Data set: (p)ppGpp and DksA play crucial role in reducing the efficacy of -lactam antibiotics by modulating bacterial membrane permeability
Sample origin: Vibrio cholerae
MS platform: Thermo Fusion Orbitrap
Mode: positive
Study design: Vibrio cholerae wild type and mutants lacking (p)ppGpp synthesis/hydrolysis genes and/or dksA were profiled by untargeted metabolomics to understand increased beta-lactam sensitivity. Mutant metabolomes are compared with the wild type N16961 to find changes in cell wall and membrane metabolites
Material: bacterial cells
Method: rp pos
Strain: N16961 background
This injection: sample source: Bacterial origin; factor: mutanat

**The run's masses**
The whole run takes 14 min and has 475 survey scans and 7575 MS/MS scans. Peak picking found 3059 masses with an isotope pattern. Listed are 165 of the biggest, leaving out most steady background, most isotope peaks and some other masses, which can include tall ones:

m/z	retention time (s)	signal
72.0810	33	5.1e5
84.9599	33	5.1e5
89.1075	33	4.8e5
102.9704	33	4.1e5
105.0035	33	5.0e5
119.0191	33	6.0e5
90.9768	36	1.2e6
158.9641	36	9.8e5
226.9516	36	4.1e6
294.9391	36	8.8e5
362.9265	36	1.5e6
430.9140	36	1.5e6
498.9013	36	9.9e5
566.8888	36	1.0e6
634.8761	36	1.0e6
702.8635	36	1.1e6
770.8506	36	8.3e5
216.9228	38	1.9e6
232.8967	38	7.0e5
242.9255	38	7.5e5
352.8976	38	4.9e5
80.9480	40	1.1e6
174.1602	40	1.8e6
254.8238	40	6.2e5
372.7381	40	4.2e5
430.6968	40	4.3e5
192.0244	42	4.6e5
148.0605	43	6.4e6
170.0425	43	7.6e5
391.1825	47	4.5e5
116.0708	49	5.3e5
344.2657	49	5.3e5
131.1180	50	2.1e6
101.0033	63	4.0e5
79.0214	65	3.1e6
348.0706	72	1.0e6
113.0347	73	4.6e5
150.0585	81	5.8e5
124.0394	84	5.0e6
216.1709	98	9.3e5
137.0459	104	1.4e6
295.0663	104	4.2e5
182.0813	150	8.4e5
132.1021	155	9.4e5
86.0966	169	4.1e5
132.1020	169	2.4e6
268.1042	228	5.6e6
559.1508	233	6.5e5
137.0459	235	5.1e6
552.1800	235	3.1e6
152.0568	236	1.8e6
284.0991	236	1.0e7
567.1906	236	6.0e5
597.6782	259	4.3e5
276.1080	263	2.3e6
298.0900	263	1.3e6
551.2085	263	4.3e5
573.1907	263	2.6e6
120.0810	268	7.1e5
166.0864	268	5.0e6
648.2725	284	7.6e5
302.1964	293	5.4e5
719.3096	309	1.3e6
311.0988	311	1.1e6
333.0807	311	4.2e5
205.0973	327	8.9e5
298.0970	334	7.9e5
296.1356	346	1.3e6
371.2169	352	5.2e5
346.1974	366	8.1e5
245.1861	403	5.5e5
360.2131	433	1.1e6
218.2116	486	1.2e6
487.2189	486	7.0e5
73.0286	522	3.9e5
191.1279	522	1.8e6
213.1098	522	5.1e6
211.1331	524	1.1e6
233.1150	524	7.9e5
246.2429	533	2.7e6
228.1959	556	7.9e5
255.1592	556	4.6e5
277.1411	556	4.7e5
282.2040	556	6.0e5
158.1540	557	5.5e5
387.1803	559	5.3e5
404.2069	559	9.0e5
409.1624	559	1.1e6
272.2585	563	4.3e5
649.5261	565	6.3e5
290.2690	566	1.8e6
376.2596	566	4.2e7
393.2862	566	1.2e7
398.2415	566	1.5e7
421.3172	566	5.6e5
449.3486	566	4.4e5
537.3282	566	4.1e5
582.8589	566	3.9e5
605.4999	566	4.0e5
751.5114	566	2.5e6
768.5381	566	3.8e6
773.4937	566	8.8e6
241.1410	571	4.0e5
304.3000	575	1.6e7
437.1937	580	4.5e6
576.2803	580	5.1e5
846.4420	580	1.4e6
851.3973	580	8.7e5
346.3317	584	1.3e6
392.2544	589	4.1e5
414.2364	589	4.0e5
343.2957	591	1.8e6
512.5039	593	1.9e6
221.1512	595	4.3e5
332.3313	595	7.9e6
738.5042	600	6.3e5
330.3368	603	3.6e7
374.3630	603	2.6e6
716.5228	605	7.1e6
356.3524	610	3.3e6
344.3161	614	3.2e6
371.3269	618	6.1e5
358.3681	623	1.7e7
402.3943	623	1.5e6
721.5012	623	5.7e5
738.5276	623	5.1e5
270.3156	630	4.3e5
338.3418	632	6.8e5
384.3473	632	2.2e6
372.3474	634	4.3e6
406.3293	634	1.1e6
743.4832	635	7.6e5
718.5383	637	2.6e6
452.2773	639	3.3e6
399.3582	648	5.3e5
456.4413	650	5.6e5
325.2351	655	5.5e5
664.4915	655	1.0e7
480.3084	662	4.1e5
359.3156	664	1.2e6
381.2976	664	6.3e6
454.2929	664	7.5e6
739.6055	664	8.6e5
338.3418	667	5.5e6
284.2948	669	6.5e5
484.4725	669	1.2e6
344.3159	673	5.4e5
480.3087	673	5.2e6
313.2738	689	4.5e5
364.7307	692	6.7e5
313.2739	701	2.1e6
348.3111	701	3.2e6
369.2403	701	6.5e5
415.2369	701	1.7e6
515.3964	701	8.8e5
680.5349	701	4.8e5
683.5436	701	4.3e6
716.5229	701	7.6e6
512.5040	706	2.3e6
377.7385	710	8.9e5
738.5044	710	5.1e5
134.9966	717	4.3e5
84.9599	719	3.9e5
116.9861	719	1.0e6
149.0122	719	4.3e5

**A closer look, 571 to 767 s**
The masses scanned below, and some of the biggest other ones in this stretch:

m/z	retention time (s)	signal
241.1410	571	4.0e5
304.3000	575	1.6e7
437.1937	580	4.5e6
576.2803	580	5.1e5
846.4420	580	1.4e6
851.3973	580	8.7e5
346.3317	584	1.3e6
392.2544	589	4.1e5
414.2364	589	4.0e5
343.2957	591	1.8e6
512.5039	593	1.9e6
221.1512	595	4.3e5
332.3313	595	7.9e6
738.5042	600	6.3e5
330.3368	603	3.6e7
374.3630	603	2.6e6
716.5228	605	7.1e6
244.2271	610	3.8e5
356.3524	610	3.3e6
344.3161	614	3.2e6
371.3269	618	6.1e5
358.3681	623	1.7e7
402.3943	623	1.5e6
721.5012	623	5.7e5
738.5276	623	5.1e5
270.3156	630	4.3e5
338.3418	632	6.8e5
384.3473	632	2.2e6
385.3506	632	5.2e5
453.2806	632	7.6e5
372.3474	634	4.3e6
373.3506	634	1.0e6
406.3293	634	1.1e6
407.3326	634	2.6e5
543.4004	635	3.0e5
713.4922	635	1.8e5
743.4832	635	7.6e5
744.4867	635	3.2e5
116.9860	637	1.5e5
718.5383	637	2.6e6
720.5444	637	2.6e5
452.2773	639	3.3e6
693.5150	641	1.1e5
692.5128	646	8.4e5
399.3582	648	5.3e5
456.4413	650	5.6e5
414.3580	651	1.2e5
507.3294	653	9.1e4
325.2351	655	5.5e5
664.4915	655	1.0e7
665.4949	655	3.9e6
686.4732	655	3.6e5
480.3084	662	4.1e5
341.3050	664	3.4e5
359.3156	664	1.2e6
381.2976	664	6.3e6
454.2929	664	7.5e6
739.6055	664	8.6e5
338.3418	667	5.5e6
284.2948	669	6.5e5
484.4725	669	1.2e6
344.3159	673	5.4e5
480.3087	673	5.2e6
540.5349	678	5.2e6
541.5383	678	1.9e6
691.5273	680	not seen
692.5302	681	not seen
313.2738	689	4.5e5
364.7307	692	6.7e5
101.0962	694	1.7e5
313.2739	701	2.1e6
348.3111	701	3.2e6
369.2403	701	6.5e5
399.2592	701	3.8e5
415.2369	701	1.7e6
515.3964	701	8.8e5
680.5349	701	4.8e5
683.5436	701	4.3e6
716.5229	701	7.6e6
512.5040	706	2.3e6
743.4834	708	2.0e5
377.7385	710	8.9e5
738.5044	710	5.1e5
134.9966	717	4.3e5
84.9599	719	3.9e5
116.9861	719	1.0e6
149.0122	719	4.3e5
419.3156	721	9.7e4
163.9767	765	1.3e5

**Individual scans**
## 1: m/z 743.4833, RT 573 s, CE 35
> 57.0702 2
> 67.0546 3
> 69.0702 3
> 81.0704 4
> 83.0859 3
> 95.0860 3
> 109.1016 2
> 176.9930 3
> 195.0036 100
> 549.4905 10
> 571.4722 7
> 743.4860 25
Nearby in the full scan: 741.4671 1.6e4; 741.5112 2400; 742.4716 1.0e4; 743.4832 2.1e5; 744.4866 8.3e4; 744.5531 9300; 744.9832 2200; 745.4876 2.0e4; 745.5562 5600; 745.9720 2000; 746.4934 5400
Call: Ion C38H73NaO10P+, likely [M+Na]+ of C38H73O10P; structure open. Class: Glycerophospholipids.
Assigned peaks: 195.0036 C3H9NaO6P+ | 549.4905 C35H65O4+ (loss of C3H8NaO6P) | 571.4722 C35H64NaO4+ (loss of C3H9O6P) | 743.4860 C38H73NaO10P+ (precursor)

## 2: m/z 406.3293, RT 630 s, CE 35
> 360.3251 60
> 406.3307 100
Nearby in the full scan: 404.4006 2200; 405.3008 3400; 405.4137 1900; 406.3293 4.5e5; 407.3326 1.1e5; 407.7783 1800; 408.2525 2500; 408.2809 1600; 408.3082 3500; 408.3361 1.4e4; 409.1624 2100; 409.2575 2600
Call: Composition C23H45NNaO3+; not identified further.
Chance of each structure for C23H45NO3 [M+Na]+: Serinolamide A, CCCCCCCCCCCCCC=CCCC(=O)N(C)C(CO)COC (0.17) | 11-(dodecanoylamino)undecanoic acid, CCCCCCCCCCCC(=O)NCCCCCCCCCCC(=O)O (0.03) | none of these (0.80)
Assigned peaks: 360.3251 C22H43NNaO+ (loss of CH2O2) | 406.3307 C23H45NNaO3+ (precursor)

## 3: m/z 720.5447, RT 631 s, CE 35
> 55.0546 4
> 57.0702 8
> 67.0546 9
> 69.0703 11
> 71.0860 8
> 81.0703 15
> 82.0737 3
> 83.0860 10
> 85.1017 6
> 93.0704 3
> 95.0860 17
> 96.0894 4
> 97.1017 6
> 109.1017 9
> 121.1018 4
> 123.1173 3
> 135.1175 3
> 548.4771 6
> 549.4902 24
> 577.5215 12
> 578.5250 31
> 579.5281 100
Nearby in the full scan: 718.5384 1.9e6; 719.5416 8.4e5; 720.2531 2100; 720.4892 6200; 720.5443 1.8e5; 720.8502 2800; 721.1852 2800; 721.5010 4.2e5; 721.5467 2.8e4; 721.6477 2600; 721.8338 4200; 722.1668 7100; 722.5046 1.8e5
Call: Precursor loses C2H8NO4P to 579.5281. Small ions: 109.1017 C8H13+, 97.1017 C7H13+, 95.0860 C7H11+, 85.1017 C6H13+, 83.0860 C6H11+, 81.0703 C6H9+, 71.0860 C5H11+, 69.0703 C5H9+, 67.0546 C5H7+, 57.0702 C4H9+. No confident formula. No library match.

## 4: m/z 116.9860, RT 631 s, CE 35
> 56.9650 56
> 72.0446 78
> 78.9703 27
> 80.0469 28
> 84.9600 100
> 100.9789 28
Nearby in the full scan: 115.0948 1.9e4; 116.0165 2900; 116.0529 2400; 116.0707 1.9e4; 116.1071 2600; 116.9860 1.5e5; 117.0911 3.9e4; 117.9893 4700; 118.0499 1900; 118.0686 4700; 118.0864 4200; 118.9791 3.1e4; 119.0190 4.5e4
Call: Reads as inorganic or metal-containing ion. A better scan would help confirm this.

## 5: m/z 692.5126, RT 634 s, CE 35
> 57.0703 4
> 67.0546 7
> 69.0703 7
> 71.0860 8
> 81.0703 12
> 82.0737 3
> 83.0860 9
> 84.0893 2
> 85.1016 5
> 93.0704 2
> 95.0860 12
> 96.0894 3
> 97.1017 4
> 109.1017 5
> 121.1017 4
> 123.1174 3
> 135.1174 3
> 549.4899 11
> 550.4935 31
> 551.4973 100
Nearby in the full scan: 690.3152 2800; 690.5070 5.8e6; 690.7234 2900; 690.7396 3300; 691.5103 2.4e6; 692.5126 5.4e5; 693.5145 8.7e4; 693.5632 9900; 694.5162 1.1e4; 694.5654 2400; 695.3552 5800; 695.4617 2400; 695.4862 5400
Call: Precursor loses C2H8NO4P to 551.4973. Small ions: 109.1017 C8H13+, 95.0860 C7H11+, 85.1016 C6H13+, 83.0860 C6H11+, 81.0703 C6H9+, 71.0860 C5H11+, 69.0703 C5H9+, 67.0546 C5H7+. No confident formula. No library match.

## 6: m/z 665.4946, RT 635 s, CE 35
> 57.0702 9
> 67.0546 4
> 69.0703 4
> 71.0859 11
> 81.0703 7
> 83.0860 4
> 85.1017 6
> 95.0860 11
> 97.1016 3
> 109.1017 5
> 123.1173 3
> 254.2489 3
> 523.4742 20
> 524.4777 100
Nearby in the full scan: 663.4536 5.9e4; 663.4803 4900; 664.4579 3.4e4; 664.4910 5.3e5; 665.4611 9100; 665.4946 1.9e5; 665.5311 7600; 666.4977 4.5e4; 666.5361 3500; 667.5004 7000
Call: Composition C35H71NO8P+; not identified further. The selected precursor is its M+1 isotope peak.

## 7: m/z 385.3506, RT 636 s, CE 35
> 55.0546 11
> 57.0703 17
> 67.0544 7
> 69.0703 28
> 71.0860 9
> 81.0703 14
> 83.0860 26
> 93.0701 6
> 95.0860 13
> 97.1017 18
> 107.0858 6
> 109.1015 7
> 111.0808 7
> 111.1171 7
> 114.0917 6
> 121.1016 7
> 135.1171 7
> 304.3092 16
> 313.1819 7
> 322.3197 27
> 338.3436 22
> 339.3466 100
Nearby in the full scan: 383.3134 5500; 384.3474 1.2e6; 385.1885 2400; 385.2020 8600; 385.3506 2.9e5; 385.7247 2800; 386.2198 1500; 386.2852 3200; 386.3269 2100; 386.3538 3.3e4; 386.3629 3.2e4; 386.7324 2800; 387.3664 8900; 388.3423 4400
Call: Ion C23H46NO3+, likely [M+H]+ of C23H45NO3; structure open. The selected precursor is its M+1 isotope peak.

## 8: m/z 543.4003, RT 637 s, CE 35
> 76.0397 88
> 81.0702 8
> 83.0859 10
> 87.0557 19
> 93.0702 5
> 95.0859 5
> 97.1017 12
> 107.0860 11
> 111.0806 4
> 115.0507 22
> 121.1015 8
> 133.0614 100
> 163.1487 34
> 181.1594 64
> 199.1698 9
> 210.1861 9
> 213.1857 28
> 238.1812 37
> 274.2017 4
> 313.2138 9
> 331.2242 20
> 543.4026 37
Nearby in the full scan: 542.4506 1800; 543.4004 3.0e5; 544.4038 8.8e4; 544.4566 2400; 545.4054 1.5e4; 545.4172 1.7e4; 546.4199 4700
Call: Ion C29H55N2O7+, likely [M+H]+ of C29H54N2O7; structure open. Class: Carboxylic acids and derivatives.
Assigned peaks: 76.0397 C2H6NO2+ | 81.0702 C6H9+ | 83.0859 C6H11+ | 87.0557 C3H7N2O+ | 93.0702 C7H9+ | 95.0859 C7H11+ | 97.1017 C7H13+ | 107.0860 C8H11+ | 115.0507 C4H7N2O2+ | 121.1015 C9H13+ | 133.0614 C4H9N2O3+ | 163.1487 C12H19+ | 181.1594 C12H21O+ | 199.1698 C12H23O2+ | 210.1861 C13H24NO+ | 213.1857 C13H25O2+ | 238.1812 C14H24NO2+ | 274.2017 C14H28NO4+ | 313.2138 C16H29N2O4+ | 331.2242 C16H31N2O5+ | 543.4026 C29H55N2O7+ (precursor)

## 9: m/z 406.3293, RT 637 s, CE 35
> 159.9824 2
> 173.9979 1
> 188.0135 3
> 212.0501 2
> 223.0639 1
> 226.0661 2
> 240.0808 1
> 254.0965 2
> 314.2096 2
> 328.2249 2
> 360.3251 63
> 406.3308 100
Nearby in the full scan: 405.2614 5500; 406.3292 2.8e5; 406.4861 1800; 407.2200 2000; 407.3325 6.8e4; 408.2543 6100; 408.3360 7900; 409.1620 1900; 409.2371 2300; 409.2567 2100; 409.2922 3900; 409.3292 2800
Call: Composition C23H45NNaO3+; not identified further. A better scan would help confirm this.
Chance of each structure for C23H45NO3 [M+Na]+: Serinolamide A, CCCCCCCCCCCCCC=CCCC(=O)N(C)C(CO)COC (0.21) | 11-(dodecanoylamino)undecanoic acid, CCCCCCCCCCCC(=O)NCCCCCCCCCCC(=O)O (0.03) | none of these (0.76)
Assigned peaks: 360.3251 C22H43NNaO+ (loss of CH2O2) | 406.3308 C23H45NNaO3+ (precursor)

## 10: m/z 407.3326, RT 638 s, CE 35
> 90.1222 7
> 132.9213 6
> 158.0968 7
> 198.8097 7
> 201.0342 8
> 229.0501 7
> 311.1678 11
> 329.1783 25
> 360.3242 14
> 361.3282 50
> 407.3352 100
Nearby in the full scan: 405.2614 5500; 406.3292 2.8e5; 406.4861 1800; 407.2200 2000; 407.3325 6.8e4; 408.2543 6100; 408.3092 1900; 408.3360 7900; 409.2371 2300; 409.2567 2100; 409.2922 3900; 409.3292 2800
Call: Best ion formula, uncertain: C23H45NNaO3+. The selected precursor is its M+1 isotope peak.

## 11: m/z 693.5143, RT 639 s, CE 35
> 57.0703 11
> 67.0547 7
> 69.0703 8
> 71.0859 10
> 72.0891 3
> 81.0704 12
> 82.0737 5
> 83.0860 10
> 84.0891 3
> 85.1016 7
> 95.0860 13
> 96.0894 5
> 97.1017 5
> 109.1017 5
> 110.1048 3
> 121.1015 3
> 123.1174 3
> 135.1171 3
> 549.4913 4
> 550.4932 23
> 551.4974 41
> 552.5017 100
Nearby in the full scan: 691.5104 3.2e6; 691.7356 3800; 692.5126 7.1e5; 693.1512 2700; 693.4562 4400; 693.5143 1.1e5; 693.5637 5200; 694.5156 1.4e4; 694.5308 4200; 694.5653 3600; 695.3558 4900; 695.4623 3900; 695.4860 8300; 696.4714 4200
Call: Small ions: 109.1017 C8H13+, 95.0860 C7H11+, 85.1016 C6H13+, 83.0860 C6H11+, 81.0704 C6H9+, 71.0859 C5H11+, 69.0703 C5H9+, 67.0547 C5H7+, 57.0703 C4H9+. No confident formula. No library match.

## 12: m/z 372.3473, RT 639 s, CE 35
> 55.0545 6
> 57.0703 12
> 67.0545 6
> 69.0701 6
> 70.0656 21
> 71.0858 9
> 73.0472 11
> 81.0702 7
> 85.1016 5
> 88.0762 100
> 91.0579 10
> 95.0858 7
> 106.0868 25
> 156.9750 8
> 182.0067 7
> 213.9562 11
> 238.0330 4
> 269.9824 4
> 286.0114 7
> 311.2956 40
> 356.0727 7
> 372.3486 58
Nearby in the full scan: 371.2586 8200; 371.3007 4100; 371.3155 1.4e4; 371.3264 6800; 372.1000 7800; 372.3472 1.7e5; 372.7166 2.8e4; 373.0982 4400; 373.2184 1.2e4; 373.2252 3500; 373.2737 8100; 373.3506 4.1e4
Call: Ion C22H46NO3+, likely [M+H]+ of C22H45NO3; structure open.
Assigned peaks: 55.0545 C4H7+ | 57.0703 C4H9+ | 67.0545 C5H7+ | 69.0701 C5H9+ | 70.0656 C4H8N+ | 71.0858 C5H11+ | 81.0702 C6H9+ | 85.1016 C6H13+ | 88.0762 C4H10NO+ | 95.0858 C7H11+ | 106.0868 C4H12NO2+ | 311.2956 C20H39O2+ (loss of C2H7NO) | 372.3486 C22H46NO3+ (precursor)

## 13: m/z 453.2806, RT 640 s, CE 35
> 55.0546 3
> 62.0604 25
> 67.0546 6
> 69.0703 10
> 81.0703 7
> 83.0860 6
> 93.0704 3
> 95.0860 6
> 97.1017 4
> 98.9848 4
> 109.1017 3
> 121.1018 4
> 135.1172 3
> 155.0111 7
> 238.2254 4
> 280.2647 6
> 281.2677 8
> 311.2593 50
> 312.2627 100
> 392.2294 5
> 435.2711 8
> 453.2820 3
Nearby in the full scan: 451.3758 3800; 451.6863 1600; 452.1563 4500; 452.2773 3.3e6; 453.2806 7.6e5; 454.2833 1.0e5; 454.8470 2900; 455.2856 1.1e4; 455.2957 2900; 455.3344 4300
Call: Composition C21H43NO7P+; not identified further. The selected precursor is its M+1 isotope peak.

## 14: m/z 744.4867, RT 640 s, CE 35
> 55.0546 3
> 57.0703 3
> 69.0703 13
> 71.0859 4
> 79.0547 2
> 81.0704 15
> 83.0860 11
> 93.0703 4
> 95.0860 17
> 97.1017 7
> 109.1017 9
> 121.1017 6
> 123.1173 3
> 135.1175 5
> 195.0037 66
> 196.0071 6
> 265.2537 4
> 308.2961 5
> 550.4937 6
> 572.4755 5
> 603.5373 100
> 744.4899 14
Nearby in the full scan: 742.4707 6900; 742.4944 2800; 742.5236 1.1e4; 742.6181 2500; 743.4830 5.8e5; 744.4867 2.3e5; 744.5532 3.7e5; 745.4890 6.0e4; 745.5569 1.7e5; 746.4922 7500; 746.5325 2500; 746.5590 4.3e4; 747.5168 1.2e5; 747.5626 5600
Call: Composition C38H73NaO10P+; not identified further. Class: Glycerophospholipids. The selected precursor is its M+1 isotope peak. The spectrum may be mixed.

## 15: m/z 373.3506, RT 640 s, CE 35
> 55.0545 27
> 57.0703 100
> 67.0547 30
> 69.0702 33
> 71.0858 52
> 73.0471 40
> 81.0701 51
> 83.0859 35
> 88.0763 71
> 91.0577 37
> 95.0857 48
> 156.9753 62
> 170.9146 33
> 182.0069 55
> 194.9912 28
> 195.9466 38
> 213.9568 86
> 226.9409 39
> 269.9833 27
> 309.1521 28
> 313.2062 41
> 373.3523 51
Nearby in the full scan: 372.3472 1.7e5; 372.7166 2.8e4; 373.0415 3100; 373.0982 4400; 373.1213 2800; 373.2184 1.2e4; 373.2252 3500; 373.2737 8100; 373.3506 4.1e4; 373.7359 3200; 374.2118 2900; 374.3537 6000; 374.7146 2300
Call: Composition C22H46NO3+; not identified further. The selected precursor is its M+1 isotope peak. The spectrum may be mixed.

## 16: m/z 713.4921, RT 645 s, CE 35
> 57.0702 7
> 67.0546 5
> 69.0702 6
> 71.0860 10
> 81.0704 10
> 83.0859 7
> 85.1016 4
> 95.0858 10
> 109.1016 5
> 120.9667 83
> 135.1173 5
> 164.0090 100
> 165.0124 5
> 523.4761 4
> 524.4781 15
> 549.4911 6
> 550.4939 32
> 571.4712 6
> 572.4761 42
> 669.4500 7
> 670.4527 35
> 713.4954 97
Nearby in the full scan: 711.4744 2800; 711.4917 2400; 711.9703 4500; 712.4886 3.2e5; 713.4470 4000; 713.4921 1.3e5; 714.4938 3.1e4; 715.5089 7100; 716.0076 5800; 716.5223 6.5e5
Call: Composition C37H72NNaO8P+; not identified further. The selected precursor is its M+1 isotope peak.

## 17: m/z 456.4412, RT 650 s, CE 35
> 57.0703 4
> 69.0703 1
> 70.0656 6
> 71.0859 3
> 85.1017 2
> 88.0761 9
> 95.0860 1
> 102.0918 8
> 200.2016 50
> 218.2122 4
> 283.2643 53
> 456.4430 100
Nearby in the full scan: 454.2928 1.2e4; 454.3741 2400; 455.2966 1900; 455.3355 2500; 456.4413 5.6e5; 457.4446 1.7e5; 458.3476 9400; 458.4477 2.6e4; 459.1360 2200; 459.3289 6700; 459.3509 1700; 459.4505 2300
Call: Best ion formula, uncertain: C28H58NO3+.
Assigned peaks: 57.0703 C4H9+ | 71.0859 C5H11+ | 200.2016 C12H26NO+ | 218.2122 C12H28NO2+ | 283.2643 C18H35O2+ (loss of C10H23NO) | 456.4430 C28H58NO3+ (precursor)

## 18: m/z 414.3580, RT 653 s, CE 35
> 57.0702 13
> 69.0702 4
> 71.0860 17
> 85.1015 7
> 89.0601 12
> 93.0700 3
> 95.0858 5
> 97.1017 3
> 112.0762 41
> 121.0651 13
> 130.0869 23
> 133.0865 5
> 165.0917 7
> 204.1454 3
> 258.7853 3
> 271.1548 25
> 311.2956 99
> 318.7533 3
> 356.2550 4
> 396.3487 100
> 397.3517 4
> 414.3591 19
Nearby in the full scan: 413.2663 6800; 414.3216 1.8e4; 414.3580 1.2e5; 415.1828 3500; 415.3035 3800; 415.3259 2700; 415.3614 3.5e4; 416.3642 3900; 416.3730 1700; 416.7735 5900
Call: Composition C24H48NO4+; not identified further.
Assigned peaks: 57.0702 C4H9+ | 69.0702 C5H9+ | 71.0860 C5H11+ | 85.1015 C6H13+ | 95.0858 C7H11+ | 112.0762 C6H10NO+ | 121.0651 C8H9O+ | 130.0869 C6H12NO2+ | 165.0917 C10H13O2+ | 311.2956 C20H39O2+ (loss of C4H9NO2) | 396.3487 C24H46NO3+ (loss of H2O) | 414.3591 C24H48NO4+ (precursor)

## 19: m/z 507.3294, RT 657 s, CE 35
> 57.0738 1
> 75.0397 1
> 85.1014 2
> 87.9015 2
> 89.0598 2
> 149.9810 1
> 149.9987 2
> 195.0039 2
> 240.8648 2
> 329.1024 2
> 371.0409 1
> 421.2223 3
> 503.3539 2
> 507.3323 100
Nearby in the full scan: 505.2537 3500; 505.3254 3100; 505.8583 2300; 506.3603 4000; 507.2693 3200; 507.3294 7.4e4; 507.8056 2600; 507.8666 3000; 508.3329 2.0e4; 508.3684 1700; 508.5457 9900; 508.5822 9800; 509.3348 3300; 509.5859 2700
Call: Composition C27H48NaO7+; not identified further. Another ion of the same compound would help confirm this.

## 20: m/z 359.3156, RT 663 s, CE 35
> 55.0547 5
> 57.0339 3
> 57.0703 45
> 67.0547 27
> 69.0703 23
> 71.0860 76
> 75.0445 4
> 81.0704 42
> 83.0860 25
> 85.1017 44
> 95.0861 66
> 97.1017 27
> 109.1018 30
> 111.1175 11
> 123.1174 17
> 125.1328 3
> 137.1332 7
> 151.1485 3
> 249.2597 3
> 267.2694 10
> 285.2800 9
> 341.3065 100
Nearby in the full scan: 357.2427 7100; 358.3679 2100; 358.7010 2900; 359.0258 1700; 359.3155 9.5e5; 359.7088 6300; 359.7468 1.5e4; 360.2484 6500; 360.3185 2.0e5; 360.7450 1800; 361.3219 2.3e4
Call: MG 18:0, C21H42O4, [M+H]+ (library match). Branching and the place of the chain on the backbone are not determined. Class: monoacylglycerol.
Assigned peaks: 55.0547 C4H7+ | 57.0339 C3H5O+ | 57.0703 C4H9+ | 67.0547 C5H7+ | 69.0703 C5H9+ | 71.0860 C5H11+ | 75.0445 C3H7O2+ | 81.0704 C6H9+ | 83.0860 C6H11+ | 85.1017 C6H13+ | 95.0861 C7H11+ | 97.1017 C7H13+ | 109.1018 C8H13+ | 111.1175 C8H15+ | 123.1174 C9H15+ | 125.1328 C9H17+ | 137.1332 C10H17+ | 151.1485 C11H19+ | 249.2597 C18H33+ | 267.2694 C18H35O+ (loss of C3H8O3) | 285.2800 C18H37O2+ (loss of C3H6O2) | 341.3065 C21H41O3+ (loss of H2O)

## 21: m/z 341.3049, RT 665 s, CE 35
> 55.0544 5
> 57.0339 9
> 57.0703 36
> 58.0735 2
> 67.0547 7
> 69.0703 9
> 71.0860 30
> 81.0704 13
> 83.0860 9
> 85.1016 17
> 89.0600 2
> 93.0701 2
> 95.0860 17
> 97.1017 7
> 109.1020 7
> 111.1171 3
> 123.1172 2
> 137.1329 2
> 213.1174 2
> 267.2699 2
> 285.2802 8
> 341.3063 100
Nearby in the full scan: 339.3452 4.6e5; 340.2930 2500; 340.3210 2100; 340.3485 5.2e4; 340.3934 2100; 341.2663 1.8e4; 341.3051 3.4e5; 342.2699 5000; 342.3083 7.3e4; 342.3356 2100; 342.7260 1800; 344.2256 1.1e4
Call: Appears at about the same time as scan 20, and together they fit one molecule, C21H42O4, as [M+H]+ there and [M+H-H2O]+ here. That would make the ion C21H41O3+.
Assigned peaks: 55.0544 C4H7+ | 57.0339 C3H5O+ | 57.0703 C4H9+ | 67.0547 C5H7+ | 69.0703 C5H9+ | 71.0860 C5H11+ | 81.0704 C6H9+ | 83.0860 C6H11+ | 85.1016 C6H13+ | 93.0701 C7H9+ | 95.0860 C7H11+ | 97.1017 C7H13+ | 109.1020 C8H13+ | 111.1171 C8H15+ | 123.1172 C9H15+ | 137.1329 C10H17+ | 267.2699 C18H35O+ (loss of C3H6O2) | 285.2802 C18H37O2+ (loss of C3H4O) | 341.3063 C21H41O3+ (precursor)

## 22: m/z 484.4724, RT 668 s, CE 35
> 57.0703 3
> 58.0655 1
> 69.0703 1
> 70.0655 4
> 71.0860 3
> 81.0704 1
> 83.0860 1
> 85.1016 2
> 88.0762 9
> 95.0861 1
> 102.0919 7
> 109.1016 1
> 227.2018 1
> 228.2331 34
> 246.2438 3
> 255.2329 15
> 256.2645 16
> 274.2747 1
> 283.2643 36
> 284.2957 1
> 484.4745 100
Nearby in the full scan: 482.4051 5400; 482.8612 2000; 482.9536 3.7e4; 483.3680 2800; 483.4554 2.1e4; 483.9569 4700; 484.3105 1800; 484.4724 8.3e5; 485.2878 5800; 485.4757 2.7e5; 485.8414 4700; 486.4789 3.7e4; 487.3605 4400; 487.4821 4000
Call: Best ion formula, uncertain: C30H62NO3+.
Assigned peaks: 57.0703 C4H9+ | 70.0655 C4H8N+ | 71.0860 C5H11+ | 85.1016 C6H13+ | 88.0762 C4H10NO+ | 102.0919 C5H12NO+ | 228.2331 C14H30NO+ | 246.2438 C14H32NO2+ | 255.2329 C16H31O2+ | 256.2645 C16H34NO+ | 283.2643 C18H35O2+ | 484.4745 C30H62NO3+ (precursor)

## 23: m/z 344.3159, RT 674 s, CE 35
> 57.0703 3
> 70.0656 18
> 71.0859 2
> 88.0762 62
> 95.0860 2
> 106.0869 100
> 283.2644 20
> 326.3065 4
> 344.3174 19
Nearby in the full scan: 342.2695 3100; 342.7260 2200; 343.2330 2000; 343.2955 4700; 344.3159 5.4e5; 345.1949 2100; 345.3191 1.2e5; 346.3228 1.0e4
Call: [M+H]+ of C20H41NO3; probably N,N-bis(2-hydroxyethyl)hexadecanamide, CCCCCCCCCCCCCCCC(=O)N(CCO)CCO or a near isomer. Class: Fatty Acyls.
Assigned peaks: 70.0656 C4H8N+ | 88.0762 C4H10NO+ | 106.0869 C4H12NO2+ | 283.2644 C18H35O2+ (loss of C2H7NO) | 344.3174 C20H42NO3+ (precursor)

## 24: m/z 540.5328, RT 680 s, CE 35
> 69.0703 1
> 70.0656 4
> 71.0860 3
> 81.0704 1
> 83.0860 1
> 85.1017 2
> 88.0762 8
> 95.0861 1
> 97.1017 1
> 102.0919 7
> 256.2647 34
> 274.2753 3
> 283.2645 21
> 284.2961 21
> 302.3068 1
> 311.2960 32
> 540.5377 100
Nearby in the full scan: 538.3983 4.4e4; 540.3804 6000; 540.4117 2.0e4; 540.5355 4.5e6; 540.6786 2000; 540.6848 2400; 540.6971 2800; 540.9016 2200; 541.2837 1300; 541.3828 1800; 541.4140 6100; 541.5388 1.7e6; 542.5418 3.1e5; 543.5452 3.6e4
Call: Composition C34H70NO3+; not identified further.
Assigned peaks: 70.0656 C4H8N+ | 71.0860 C5H11+ | 85.1017 C6H13+ | 88.0762 C4H10NO+ | 102.0919 C5H12NO+ | 256.2647 C16H34NO+ | 274.2753 C16H36NO2+ | 283.2645 C18H35O2+ | 284.2961 C18H38NO+ | 302.3068 C18H40NO2+ | 311.2960 C20H39O2+ | 540.5377 C34H70NO3+ (precursor)

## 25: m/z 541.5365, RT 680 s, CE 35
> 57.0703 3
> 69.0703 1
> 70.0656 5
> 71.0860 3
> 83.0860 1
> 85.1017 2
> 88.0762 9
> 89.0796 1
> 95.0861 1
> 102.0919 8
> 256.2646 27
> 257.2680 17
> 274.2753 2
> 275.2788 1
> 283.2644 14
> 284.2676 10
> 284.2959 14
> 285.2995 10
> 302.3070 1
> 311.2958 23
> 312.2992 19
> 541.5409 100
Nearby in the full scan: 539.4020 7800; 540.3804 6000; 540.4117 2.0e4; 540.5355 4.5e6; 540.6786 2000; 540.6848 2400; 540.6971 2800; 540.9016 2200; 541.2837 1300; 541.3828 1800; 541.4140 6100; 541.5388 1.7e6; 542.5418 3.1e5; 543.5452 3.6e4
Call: Composition C34H70NO3+; not identified further. The selected precursor is its M+1 isotope peak.

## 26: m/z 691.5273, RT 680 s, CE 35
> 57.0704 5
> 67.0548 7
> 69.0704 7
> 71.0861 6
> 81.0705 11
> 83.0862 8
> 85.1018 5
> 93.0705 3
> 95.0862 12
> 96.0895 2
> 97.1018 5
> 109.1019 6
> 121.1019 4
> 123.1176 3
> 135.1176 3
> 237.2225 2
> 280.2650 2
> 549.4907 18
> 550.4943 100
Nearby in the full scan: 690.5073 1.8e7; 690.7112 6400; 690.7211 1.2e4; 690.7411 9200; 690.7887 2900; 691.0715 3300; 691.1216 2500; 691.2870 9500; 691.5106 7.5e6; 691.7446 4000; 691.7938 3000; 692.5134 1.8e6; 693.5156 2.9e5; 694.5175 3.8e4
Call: Small ions: 109.1019 C8H13+, 97.1018 C7H13+, 95.0862 C7H11+, 83.0862 C6H11+, 81.0705 C6H9+, 71.0861 C5H11+, 69.0704 C5H9+, 67.0548 C5H7+. Formula candidates: C43H72NaO5+ 0.13. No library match.

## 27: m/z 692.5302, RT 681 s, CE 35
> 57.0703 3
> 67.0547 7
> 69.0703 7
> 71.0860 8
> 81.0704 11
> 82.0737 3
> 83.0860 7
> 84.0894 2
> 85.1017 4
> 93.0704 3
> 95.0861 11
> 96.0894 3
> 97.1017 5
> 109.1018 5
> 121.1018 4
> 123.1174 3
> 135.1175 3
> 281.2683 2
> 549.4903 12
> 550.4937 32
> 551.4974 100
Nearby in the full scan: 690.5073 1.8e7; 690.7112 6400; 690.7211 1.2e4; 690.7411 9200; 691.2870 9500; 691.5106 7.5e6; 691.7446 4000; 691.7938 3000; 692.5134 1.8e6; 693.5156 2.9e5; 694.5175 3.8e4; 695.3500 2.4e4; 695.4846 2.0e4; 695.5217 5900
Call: Small ions: 109.1018 C8H13+, 95.0861 C7H11+, 83.0860 C6H11+, 81.0704 C6H9+, 71.0860 C5H11+, 69.0703 C5H9+, 67.0547 C5H7+. No confident formula. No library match.

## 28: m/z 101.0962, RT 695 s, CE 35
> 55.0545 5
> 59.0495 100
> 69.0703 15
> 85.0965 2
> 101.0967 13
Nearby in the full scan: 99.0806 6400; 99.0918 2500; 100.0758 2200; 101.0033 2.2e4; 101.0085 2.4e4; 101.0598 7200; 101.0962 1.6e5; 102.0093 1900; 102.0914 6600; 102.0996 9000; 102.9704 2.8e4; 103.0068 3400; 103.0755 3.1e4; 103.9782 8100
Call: Ion C6H13O+, likely [M+H]+ of C6H12O; structure open. Class: Organooxygen compounds.
Assigned peaks: 55.0545 C4H7+ (loss of C2H6O) | 59.0495 C3H7O+ (loss of C3H6) | 69.0703 C5H9+ (loss of CH4O) | 101.0967 C6H13O+ (precursor)

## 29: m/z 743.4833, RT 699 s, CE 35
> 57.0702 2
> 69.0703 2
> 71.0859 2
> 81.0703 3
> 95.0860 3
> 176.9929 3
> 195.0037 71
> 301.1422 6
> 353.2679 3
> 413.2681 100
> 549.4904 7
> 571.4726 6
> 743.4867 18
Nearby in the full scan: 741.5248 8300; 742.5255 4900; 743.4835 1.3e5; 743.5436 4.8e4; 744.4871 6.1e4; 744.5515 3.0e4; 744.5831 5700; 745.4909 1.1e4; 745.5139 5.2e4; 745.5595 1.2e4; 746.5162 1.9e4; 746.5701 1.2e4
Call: Ion C38H73NaO10P+, likely [M+Na]+ of C38H73O10P; structure open. Class: Glycerophospholipids.
Assigned peaks: 195.0037 C3H9NaO6P+ | 413.2681 C19H42O7P+ | 549.4904 C35H65O4+ (loss of C3H8NaO6P) | 571.4726 C35H64NaO4+ (loss of C3H9O6P) | 743.4867 C38H73NaO10P+ (precursor)

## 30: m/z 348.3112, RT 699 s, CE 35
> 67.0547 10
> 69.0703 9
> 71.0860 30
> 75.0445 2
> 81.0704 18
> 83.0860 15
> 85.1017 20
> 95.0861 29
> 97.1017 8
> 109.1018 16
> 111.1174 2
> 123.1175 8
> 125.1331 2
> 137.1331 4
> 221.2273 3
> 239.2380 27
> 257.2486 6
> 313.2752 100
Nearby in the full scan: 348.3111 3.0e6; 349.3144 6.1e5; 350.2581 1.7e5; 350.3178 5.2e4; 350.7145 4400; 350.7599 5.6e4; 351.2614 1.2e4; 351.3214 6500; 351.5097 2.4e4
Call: C19H38O4, seen as [M+NH4]+: MG 16:0.
Assigned peaks: 71.0860 C5H11+ | 75.0445 C3H7O2+ | 81.0704 C6H9+ | 83.0860 C6H11+ | 85.1017 C6H13+ | 95.0861 C7H11+ | 97.1017 C7H13+ | 109.1018 C8H13+ | 111.1174 C8H15+ | 123.1175 C9H15+ | 125.1331 C9H17+ | 137.1331 C10H17+ | 239.2380 C16H31O+ | 257.2486 C16H33O2+ (loss of C3H9NO2) | 313.2752 C19H37O3+ (loss of H2O + NH3)

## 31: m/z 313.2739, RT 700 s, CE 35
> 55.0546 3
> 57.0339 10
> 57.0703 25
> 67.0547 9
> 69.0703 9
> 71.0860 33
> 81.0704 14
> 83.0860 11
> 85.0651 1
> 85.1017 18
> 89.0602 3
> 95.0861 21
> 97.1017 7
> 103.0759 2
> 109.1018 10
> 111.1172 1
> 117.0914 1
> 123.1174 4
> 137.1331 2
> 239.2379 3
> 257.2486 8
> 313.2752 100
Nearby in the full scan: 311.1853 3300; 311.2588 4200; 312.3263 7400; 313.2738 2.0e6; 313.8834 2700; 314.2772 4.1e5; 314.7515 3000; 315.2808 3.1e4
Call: Appears at about the same time as scan 30, and the two masses fit one molecule, C19H38O4, as [M+NH4]+ there and [M+H-H2O]+ here. That would make the ion C19H37O3+.
Assigned peaks: 55.0546 C4H7+ | 57.0339 C3H5O+ | 57.0703 C4H9+ | 67.0547 C5H7+ | 69.0703 C5H9+ | 71.0860 C5H11+ | 81.0704 C6H9+ | 83.0860 C6H11+ | 85.1017 C6H13+ | 95.0861 C7H11+ | 97.1017 C7H13+ | 103.0759 C5H11O2+ | 109.1018 C8H13+ | 111.1172 C8H15+ | 123.1174 C9H15+ (loss of C10H22O3) | 137.1331 C10H17+ (loss of C9H20O3) | 239.2379 C16H31O+ (loss of C3H6O2) | 257.2486 C16H33O2+ (loss of C3H4O) | 313.2752 C19H37O3+ (precursor)

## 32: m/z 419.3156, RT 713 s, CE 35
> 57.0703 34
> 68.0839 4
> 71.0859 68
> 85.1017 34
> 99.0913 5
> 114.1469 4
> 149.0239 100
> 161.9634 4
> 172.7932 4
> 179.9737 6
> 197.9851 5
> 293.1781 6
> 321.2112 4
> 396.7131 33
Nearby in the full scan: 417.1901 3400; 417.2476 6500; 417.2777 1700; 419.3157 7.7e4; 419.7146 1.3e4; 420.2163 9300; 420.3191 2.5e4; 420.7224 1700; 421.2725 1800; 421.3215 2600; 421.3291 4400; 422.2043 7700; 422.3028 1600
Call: [M+H]+, C26H42O4, CC(C)CCCCCCOC(=O)c1ccccc1C(=O)OCCCCCCC(C)C, Diisononyl phthalate [level 2] Isomers are not excluded. Belongs to Benzenoids / Benzene and substituted derivatives.
Assigned peaks: 57.0703 C4H9+ | 71.0859 C5H11+ | 85.1017 C6H13+ | 149.0239 C8H5O3+

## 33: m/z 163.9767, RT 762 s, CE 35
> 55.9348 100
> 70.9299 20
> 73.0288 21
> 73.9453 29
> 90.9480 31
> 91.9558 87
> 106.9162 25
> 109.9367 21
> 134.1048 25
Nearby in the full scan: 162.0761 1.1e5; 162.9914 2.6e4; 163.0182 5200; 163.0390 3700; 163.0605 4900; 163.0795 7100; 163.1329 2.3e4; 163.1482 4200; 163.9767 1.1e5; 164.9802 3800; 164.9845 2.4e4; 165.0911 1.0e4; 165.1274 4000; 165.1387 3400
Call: Reads as inorganic or metal-containing ion.

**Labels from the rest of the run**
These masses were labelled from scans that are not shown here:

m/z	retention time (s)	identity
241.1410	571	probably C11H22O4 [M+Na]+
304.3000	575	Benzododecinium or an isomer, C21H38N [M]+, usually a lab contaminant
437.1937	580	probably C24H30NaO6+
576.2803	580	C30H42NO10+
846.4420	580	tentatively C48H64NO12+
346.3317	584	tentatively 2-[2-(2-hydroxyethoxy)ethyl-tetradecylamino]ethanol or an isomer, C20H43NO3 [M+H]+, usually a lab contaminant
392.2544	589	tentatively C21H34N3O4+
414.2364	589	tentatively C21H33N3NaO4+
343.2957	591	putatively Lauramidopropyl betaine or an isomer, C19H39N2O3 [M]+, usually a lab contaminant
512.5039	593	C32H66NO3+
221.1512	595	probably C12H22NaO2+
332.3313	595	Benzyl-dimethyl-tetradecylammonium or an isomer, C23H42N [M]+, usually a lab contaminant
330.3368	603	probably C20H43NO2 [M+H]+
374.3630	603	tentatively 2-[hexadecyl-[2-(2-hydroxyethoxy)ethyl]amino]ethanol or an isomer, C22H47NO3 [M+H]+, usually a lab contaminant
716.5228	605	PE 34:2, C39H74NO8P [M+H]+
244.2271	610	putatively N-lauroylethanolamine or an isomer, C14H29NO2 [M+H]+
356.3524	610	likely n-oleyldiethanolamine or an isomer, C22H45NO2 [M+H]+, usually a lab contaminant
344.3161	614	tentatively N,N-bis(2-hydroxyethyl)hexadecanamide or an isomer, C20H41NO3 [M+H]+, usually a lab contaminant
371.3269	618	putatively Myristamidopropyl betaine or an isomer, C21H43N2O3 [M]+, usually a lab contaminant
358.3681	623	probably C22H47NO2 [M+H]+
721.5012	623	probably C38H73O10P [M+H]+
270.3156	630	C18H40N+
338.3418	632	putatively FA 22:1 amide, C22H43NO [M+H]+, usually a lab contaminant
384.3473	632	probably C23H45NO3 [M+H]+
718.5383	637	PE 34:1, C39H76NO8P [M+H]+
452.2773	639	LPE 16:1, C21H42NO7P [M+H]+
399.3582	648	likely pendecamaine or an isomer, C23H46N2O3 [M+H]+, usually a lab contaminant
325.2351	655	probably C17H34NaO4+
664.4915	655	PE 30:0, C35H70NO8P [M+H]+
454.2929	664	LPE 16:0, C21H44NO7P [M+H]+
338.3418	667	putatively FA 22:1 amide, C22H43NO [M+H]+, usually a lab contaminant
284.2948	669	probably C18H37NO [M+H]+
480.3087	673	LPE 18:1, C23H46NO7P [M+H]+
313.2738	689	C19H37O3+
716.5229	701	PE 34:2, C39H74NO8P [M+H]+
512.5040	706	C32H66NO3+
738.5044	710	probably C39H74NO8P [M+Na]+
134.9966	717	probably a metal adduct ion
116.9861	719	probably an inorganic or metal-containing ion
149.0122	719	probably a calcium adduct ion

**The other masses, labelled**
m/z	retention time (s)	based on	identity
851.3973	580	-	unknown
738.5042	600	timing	probably [M+Na]+ of the molecule that gives 716.5228 (PE 34:2)
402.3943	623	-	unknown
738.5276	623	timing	probably [M+NH4]+ of the molecule that gives 721.5012 (C38H73O10P)
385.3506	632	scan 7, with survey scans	probably an isotope peak of 384.3473
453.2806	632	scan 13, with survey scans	probably an isotope peak of 452.2773
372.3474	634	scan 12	probably C22H45NO3 [M+H]+
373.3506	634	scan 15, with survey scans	probably an isotope peak of 372.3474
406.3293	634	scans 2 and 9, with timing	probably [M+Na]+ of the molecule that gives 384.3473 (C23H45NO3)
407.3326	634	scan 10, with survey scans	probably an isotope peak of 406.3293
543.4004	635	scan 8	probably C29H54N2O7 [M+H]+
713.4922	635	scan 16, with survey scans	probably an isotope peak of 712.4887
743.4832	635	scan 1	probably C38H73O10P [M+Na]+
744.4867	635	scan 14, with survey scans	probably an isotope peak of 743.4832
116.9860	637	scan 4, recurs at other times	probably an inorganic or metal-containing ion (perhaps background, or a peak's tail)
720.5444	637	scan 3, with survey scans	probably an isotope peak of 718.5383
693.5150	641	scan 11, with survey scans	probably an isotope peak of 690.5071
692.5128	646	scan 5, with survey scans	probably an isotope peak of 690.5071
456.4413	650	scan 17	tentatively C28H58NO3+
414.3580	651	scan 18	C24H48NO4+
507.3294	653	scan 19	probably C27H48NaO7+, in a PEG-type series, so probably a contaminant
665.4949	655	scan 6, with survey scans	probably an isotope peak of 664.4915
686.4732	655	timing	probably [M+Na]+ of the molecule that gives 664.4915 (PE 30:0)
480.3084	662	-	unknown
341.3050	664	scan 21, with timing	probably [M+H-H2O]+ of the molecule that gives 359.3156 (putatively MG 18:0)
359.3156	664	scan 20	putatively MG 18:0, C21H42O4 [M+H]+
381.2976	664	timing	probably [M+Na]+ of the molecule that gives 359.3156 (putatively MG 18:0)
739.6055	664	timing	probably [2M+Na]+ of the molecule that gives 359.3156 (putatively MG 18:0)
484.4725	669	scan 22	tentatively C30H62NO3+
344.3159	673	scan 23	likely N,N-bis(2-hydroxyethyl)hexadecanamide or an isomer, C20H41NO3 [M+H]+, usually a lab contaminant
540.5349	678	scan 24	C34H70NO3+
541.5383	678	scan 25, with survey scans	probably an isotope peak of 540.5349
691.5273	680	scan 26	unknown
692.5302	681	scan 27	unknown
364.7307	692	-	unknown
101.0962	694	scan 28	probably C6H12O [M+H]+
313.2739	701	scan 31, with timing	probably [M+H-H2O]+ of the molecule that gives 348.3111 (putatively MG 16:0)
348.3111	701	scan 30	putatively MG 16:0, C19H38O4 [M+NH4]+
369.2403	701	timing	probably [M+K]+ of the molecule that gives 348.3111 (putatively MG 16:0)
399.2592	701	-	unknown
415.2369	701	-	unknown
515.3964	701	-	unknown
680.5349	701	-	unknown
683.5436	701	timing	probably [2M+Na]+ of the molecule that gives 348.3111 (putatively MG 16:0)
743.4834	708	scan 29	probably C38H73O10P [M+Na]+
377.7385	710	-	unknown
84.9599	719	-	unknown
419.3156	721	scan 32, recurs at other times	putatively Diisononyl phthalate or an isomer, C26H42O4 [M+H]+, usually a lab contaminant (perhaps background, or a peak's tail)
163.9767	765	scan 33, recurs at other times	probably an inorganic or metal-containing ion (perhaps background, or a peak's tail)

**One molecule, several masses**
- At 605 s, 2 masses probably come from one molecule, PE 34:2 (C39H74NO8P): 716.5228 [M+H]+ and 738.5042 [M+Na]+.
- At 623 s, 2 masses probably come from one molecule, C38H73O10P: 721.5012 [M+H]+ and 738.5276 [M+NH4]+.
- At 632 s, 2 masses probably come from one molecule, C23H45NO3: 384.3473 [M+H]+ and 406.3293 [M+Na]+.
- At 655 s, 2 masses probably come from one molecule, PE 30:0 (C35H70NO8P): 664.4915 [M+H]+ and 686.4732 [M+Na]+.
- At 664 s, 4 masses probably come from one molecule, putatively MG 18:0 (C21H42O4): 359.3156 [M+H]+, 381.2976 [M+Na]+, 341.3050 [M+H-H2O]+ and 739.6055 [2M+Na]+.
- At 701 s, 4 masses probably come from one molecule, putatively MG 16:0 (C19H38O4): 348.3111 [M+NH4]+, 369.2403 [M+K]+, 313.2739 [M+H-H2O]+ and 683.5436 [2M+Na]+.